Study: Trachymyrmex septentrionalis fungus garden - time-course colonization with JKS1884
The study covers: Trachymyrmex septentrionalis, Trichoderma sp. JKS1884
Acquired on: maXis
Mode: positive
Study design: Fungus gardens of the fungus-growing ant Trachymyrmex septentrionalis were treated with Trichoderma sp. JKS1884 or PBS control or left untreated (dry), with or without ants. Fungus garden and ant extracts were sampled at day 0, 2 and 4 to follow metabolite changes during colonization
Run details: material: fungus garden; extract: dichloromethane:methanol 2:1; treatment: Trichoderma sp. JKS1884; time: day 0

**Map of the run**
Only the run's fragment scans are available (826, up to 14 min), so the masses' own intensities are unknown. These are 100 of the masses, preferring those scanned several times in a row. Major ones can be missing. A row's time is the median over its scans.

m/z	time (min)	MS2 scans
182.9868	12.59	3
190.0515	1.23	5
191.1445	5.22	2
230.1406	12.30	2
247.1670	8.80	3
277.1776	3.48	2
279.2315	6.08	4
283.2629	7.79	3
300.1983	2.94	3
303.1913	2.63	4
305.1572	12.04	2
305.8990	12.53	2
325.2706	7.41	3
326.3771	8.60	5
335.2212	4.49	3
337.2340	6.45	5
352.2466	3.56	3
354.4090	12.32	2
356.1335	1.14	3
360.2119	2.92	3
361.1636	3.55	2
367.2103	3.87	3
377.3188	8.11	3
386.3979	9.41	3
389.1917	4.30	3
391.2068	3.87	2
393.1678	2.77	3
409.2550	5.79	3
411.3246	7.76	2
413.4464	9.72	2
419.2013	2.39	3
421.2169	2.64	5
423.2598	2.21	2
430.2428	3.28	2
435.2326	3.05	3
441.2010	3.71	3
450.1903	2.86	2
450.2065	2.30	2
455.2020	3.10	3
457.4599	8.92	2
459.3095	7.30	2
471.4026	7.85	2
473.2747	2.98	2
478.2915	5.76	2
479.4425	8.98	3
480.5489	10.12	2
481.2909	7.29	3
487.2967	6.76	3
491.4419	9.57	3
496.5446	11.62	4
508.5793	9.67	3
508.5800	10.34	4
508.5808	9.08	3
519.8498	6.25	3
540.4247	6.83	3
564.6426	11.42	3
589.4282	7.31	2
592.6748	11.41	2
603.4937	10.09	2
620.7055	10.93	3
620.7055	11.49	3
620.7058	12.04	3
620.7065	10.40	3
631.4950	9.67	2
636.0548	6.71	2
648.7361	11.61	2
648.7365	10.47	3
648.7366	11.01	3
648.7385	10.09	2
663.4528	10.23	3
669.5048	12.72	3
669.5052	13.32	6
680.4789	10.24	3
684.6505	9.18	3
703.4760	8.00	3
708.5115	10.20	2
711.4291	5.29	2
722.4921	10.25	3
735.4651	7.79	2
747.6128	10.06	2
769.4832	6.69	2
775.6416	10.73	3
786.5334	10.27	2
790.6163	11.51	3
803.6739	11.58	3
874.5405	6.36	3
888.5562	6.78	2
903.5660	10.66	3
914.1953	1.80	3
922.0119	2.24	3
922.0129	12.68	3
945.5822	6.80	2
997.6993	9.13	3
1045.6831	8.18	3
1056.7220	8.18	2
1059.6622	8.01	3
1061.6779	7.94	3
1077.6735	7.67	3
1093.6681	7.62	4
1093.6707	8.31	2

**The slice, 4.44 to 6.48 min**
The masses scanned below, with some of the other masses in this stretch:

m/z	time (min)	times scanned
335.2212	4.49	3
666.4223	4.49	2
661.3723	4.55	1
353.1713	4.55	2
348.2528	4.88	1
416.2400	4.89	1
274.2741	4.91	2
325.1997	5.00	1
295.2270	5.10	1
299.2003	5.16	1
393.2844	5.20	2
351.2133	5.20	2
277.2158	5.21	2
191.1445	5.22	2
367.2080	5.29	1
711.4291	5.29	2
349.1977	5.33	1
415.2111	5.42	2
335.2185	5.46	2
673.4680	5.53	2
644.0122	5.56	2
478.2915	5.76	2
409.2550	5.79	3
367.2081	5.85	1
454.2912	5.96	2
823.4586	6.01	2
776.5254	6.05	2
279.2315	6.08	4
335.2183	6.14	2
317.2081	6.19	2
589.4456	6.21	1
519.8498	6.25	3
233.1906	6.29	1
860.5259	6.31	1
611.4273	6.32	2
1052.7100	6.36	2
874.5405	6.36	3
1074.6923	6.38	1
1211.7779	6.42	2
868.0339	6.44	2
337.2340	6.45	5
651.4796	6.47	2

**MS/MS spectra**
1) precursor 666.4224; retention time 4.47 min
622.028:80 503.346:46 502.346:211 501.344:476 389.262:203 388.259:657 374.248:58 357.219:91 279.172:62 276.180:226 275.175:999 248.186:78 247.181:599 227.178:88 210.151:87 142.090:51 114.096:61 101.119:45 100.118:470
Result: Ion C37H56N5O6+, likely [M+H]+ of C37H55N5O6; structure open. Estimated probability 0.80.
Annotated peaks: m/z 501.344 C28H45N4O4+ | m/z 388.259 C17H34N5O5+ | m/z 357.219 C21H29N2O3+ | m/z 279.172 C15H23N2O3+ | m/z 247.181 C15H23N2O+ | m/z 227.178 C12H23N2O2+ | m/z 210.151 C12H20NO2+

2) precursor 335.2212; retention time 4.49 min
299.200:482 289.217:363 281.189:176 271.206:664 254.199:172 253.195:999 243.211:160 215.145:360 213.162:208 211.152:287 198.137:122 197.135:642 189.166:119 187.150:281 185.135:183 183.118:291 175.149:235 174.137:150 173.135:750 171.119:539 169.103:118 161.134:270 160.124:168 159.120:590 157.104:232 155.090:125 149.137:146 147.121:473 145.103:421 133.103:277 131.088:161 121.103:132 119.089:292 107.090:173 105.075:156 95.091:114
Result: Composition C20H31O4+; not identified further. A better scan would help confirm this.

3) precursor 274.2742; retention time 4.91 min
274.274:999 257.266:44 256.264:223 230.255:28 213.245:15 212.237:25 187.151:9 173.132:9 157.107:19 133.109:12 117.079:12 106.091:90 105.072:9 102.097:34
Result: Ion C16H36NO2+, likely [M+H]+ of C16H35NO2; structure open. A better scan would help confirm this. Estimated probability 0.76.
Possible structures (probability): Palmitic acid, CCCCCCCCCCCCCCCC(=O)O as [M+NH4]+ 0.08 | Lauryldiethanolamine, CCCCCCCCCCCCN(CCO)CCO as [M+H]+ 0.05 | not listed 0.87
Annotated peaks: m/z 274.274 C16H36NO2+ precursor | m/z 256.264 C16H34NO+

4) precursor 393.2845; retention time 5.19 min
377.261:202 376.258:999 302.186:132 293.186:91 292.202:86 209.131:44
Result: Best ion formula, uncertain: C21H37N4O3+. This ion alone may not settle the call.

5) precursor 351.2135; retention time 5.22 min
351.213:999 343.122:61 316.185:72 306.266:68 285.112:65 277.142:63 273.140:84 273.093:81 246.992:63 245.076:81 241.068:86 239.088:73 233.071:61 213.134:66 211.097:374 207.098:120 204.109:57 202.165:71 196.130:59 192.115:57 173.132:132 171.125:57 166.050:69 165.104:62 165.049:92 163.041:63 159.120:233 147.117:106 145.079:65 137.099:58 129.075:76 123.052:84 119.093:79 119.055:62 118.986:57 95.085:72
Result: Low-mass fragments fit 147.117 C11H15+. No formula scored well. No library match.

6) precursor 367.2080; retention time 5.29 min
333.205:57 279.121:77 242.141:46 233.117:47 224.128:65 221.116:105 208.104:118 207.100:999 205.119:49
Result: Tentatively the lipid FA 18:2;O4 (C18H32O6, [M+Na]+). Estimated probability 0.53.
Annotated peaks: m/z 279.121 C13H20NaO5+ | m/z 233.117 C12H18NaO3+ | m/z 221.116 C11H18NaO3+ | m/z 207.100 C10H16NaO3+

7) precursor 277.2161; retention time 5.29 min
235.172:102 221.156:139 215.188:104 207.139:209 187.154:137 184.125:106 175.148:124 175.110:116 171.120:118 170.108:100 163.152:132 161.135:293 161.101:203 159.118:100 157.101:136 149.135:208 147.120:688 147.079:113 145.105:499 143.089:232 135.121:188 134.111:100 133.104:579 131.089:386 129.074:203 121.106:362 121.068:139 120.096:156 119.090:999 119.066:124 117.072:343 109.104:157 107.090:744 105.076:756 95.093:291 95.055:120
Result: Composition C18H29O2+; not identified further. A better scan would help confirm this. Some main peaks are unassigned, so the spectrum may be mixed.

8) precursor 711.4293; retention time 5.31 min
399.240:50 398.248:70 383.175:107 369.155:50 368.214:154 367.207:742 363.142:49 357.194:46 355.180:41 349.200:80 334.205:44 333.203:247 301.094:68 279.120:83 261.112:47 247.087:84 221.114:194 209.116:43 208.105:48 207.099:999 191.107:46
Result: Comes out with scan 6, and the two masses fit one molecule, C18H32O6, as [M+Na]+ there and [2M+Na]+ here. The ion is then C36H64NaO12+.
Annotated peaks: m/z 357.194 C18H29O7+ | m/z 349.200 C18H30NaO5+ | m/z 301.094 C13H17O8+ | m/z 261.112 C13H18NaO4+ | m/z 221.114 C11H18NaO3+ | m/z 209.116 C10H18NaO3+ | m/z 207.099 C10H16NaO3+ | m/z 191.107 C12H15O2+

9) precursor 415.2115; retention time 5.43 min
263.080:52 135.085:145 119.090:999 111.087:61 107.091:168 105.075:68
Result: Ion C24H31O6+, likely [M+H]+ of C24H30O6; structure open. Some main peaks are unassigned, so the spectrum may be mixed.

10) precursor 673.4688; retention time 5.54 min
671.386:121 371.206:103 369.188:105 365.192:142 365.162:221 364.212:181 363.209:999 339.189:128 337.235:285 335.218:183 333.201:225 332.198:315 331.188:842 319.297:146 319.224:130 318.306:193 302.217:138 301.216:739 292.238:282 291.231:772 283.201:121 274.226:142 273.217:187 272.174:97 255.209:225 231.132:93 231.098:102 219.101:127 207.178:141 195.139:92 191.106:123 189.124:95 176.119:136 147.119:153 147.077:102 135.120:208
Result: Composition C40H65O8+; not identified further. A better scan would help confirm this.

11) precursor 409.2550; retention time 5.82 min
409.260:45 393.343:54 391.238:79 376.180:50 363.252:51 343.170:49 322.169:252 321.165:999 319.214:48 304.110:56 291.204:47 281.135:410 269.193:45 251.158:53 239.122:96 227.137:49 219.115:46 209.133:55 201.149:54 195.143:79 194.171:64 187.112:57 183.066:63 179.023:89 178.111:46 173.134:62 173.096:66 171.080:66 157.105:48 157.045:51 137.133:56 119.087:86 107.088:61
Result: Best ion formula, uncertain: C21H38NaO6+.

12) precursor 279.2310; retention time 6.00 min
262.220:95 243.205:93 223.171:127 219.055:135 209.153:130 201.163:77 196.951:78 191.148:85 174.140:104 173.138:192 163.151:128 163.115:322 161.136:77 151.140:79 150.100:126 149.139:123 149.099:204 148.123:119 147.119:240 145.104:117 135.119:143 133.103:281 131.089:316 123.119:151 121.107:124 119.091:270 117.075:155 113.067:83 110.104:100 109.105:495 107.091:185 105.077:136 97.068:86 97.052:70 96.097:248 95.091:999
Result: Composition C18H31O2+; not identified further. Some main peaks are unassigned, so the spectrum may be mixed.

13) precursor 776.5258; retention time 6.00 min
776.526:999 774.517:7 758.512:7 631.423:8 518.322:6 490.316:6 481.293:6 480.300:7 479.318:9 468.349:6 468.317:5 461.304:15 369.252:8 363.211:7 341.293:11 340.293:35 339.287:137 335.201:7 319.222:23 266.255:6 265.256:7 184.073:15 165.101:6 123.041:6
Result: Ion C38H71N7NaO8+, likely [M+Na]+ of C38H71N7O8; structure open. This ion alone may not settle the call. Estimated probability 0.72.
Annotated peaks: m/z 776.526 C38H71N7NaO8+ precursor | m/z 165.101 C7H14N2NaO+ | m/z 123.041 C2H7N2O4+

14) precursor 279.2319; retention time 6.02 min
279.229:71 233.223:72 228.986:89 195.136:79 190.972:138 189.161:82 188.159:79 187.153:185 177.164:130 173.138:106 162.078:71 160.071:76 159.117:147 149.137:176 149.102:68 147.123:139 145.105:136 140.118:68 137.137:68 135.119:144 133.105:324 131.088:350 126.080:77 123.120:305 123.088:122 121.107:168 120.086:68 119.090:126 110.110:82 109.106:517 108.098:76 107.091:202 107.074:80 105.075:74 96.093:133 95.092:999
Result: Best ion formula, uncertain: C18H31O2+. Some main peaks are unassigned, so the spectrum may be mixed.

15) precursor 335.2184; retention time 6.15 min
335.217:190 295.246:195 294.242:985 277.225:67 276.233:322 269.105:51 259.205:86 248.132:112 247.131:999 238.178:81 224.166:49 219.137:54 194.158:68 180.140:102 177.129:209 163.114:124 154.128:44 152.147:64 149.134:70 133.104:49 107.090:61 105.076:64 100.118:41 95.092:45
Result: Tentatively the lipid FA 18:2;O2 (C18H32O4, [M+Na]+). Some main peaks are unassigned, so the spectrum may be mixed.

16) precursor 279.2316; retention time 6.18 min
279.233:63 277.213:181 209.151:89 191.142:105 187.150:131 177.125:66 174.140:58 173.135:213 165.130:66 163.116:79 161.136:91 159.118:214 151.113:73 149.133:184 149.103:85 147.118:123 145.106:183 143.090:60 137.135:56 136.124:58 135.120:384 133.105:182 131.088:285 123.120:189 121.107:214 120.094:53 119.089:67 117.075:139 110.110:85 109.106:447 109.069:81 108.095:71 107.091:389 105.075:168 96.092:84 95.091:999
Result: Composition C18H31O2+; not identified further. A better scan would help confirm this. Some main peaks are unassigned, so the spectrum may be mixed.

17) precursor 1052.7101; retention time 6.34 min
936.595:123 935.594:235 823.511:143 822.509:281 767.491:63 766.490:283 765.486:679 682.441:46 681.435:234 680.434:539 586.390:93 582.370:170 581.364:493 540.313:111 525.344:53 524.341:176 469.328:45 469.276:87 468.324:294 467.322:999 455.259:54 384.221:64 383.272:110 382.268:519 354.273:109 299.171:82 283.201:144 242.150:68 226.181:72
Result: [M+H]+ of C51H93N11O12; a weak lead is CCCCCCCC(=O)NC(C)(CC)C(=O)NCC(=O)NC(C(=O)NC(C)(C)C(=O)NCC(=O)NCC(=O)NC(C(=O)NC(C)(C)C(=O)NCC(=O)NC(C(=O)NC(CO)CC(C)C)C(C)CC)C(C)C)C(C)C or something close to it. Estimated probability 0.52. Likely class: Polypeptides.
Possible structures for C51H93N11O12 [M+H]+ (probability): CCCCCCCC(=O)NC(C)(CC)C(=O)NCC(=O)NC(C(=O)NC(C)(C)C(=O)NCC(=O)NCC(=O)NC(C(=O)NC(C)(C)C(=O)NCC(=O)NC(C(=O)NC(CO)CC(C)C)C(C)CC)C(C)C)C(C)C 0.31 | Hypocrin NPDG G, CCCCCCCC(=O)NC(C)(C)C(=O)NCC(=O)NC(CC(C)C)C(=O)NC(C)(C)C(=O)NCC(=O)NCC(=O)NC(C(=O)NC(C)(C)C(=O)NCC(=O)NC(C(=O)NC(CO)CC(C)C)C(C)CC)C(C)C 0.04 | not listed 0.65
Annotated peaks: m/z 936.595 C44H78N11O11+ | m/z 935.594 C45H79N10O11+ | m/z 226.181 C13H24NO2+

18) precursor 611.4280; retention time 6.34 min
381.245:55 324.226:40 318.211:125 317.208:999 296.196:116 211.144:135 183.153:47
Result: Best ion formula, uncertain: C36H60NaO6+. This ion alone may not settle the call.

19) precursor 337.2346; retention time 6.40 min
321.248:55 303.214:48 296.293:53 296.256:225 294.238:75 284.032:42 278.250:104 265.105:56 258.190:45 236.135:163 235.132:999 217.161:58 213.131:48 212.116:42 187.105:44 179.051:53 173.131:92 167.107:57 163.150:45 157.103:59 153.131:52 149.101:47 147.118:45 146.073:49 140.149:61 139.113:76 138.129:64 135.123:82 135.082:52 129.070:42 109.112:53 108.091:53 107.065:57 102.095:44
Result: Best ion formula, uncertain: C18H34NaO4+. A better scan would help confirm this. Estimated probability 0.84.
Annotated peaks: m/z 235.132 C12H20NaO3+ | m/z 167.107 C10H15O2+ | m/z 157.103 C12H13+ | m/z 147.118 C11H15+ | m/z 139.113 C9H15O+ | m/z 135.082 C9H11O+ | m/z 129.070 C10H9+

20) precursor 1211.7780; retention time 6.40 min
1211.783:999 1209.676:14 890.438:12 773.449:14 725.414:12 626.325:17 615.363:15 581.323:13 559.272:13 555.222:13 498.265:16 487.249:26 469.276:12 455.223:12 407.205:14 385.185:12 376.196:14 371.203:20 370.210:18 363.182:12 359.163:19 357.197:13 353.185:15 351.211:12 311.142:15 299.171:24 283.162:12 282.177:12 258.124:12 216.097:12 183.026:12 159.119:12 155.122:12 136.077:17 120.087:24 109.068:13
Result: Best ion formula, uncertain: C59H104N12NaO13+. This ion alone may not settle the call. Estimated probability 0.70.
Annotated peaks: m/z 1211.783 C59H104N12NaO13+ precursor | m/z 136.077 C8H10NO+

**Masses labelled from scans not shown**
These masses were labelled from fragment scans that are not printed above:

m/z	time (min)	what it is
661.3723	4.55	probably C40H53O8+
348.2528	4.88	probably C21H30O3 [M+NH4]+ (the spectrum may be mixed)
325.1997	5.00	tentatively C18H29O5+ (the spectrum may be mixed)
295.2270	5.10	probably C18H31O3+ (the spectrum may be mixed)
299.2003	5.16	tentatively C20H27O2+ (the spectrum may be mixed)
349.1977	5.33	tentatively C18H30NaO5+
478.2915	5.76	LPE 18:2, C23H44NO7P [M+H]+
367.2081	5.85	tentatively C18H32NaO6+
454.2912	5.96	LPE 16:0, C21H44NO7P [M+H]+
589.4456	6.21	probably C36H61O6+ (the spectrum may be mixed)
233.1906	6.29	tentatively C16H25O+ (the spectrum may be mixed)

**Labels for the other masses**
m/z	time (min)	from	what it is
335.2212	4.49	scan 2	probably C20H31O4+
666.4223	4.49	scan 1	probably C37H55N5O6 [M+H]+
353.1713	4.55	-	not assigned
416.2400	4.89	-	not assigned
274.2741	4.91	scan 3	probably C16H35NO2 [M+H]+
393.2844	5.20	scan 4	tentatively C21H37N4O3+
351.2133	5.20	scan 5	not assigned
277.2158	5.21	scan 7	probably C18H29O2+ (the spectrum may be mixed)
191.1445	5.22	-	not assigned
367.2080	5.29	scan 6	tentatively FA 18:2;O4, C18H32O6 [M+Na]+
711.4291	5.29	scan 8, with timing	probably [2M+Na]+ of the molecule that gives 367.2080 (tentatively FA 18:2;O4)
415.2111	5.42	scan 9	probably C24H30O6 [M+H]+ (the spectrum may be mixed)
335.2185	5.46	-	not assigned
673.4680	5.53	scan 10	probably C40H65O8+
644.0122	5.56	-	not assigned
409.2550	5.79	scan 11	tentatively C21H38NaO6+
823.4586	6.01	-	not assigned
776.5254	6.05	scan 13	probably C38H71N7O8 [M+Na]+
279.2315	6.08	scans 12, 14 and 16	probably C18H31O2+ (the spectrum may be mixed)
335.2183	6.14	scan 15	tentatively FA 18:2;O2, C18H32O4 [M+Na]+ (the spectrum may be mixed)
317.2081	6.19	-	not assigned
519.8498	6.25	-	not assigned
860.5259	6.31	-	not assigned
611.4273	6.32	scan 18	tentatively C36H60NaO6+
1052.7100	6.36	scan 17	tentatively CCCCCCCC(=O)NC(C)(CC)C(=O)NCC(=O)NC(C(=O)NC(C)(C)C(=O)NCC(=O)NCC(=O)NC(C(=O)NC(C)(C)C(=O)NCC(=O)NC(C(=O)NC(CO)CC(C)C)C(C)CC)C(C)C)C(C)C or an isomer, C51H93N11O12 [M+H]+
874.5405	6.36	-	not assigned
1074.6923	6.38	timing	probably [M+Na]+ of the molecule that gives 1052.7100 (C51H93N11O12)
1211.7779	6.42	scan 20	tentatively C59H104N12NaO13+
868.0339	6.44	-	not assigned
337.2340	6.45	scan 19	tentatively C18H34NaO4+
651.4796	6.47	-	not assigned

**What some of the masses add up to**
- At 5.29 min, 2 masses probably come from one molecule, tentatively FA 18:2;O4 (C18H32O6): 367.2080 [M+Na]+ and 711.4291 [2M+Na]+.
- At 6.36 min, 2 masses probably come from one molecule, tentatively CCCCCCCC(=O)NC(C)(CC)C(=O)NCC(=O)NC(C(=O)NC(C)(C)C(=O)NCC(=O)NCC(=O)NC(C(=O)NC(C)(C)C(=O)NCC(=O)NC(C(=O)NC(CO)CC(C)C)C(C)CC)C(C)C)C(C)C or an isomer (C51H93N11O12): 1052.7100 [M+H]+ and 1074.6923 [M+Na]+.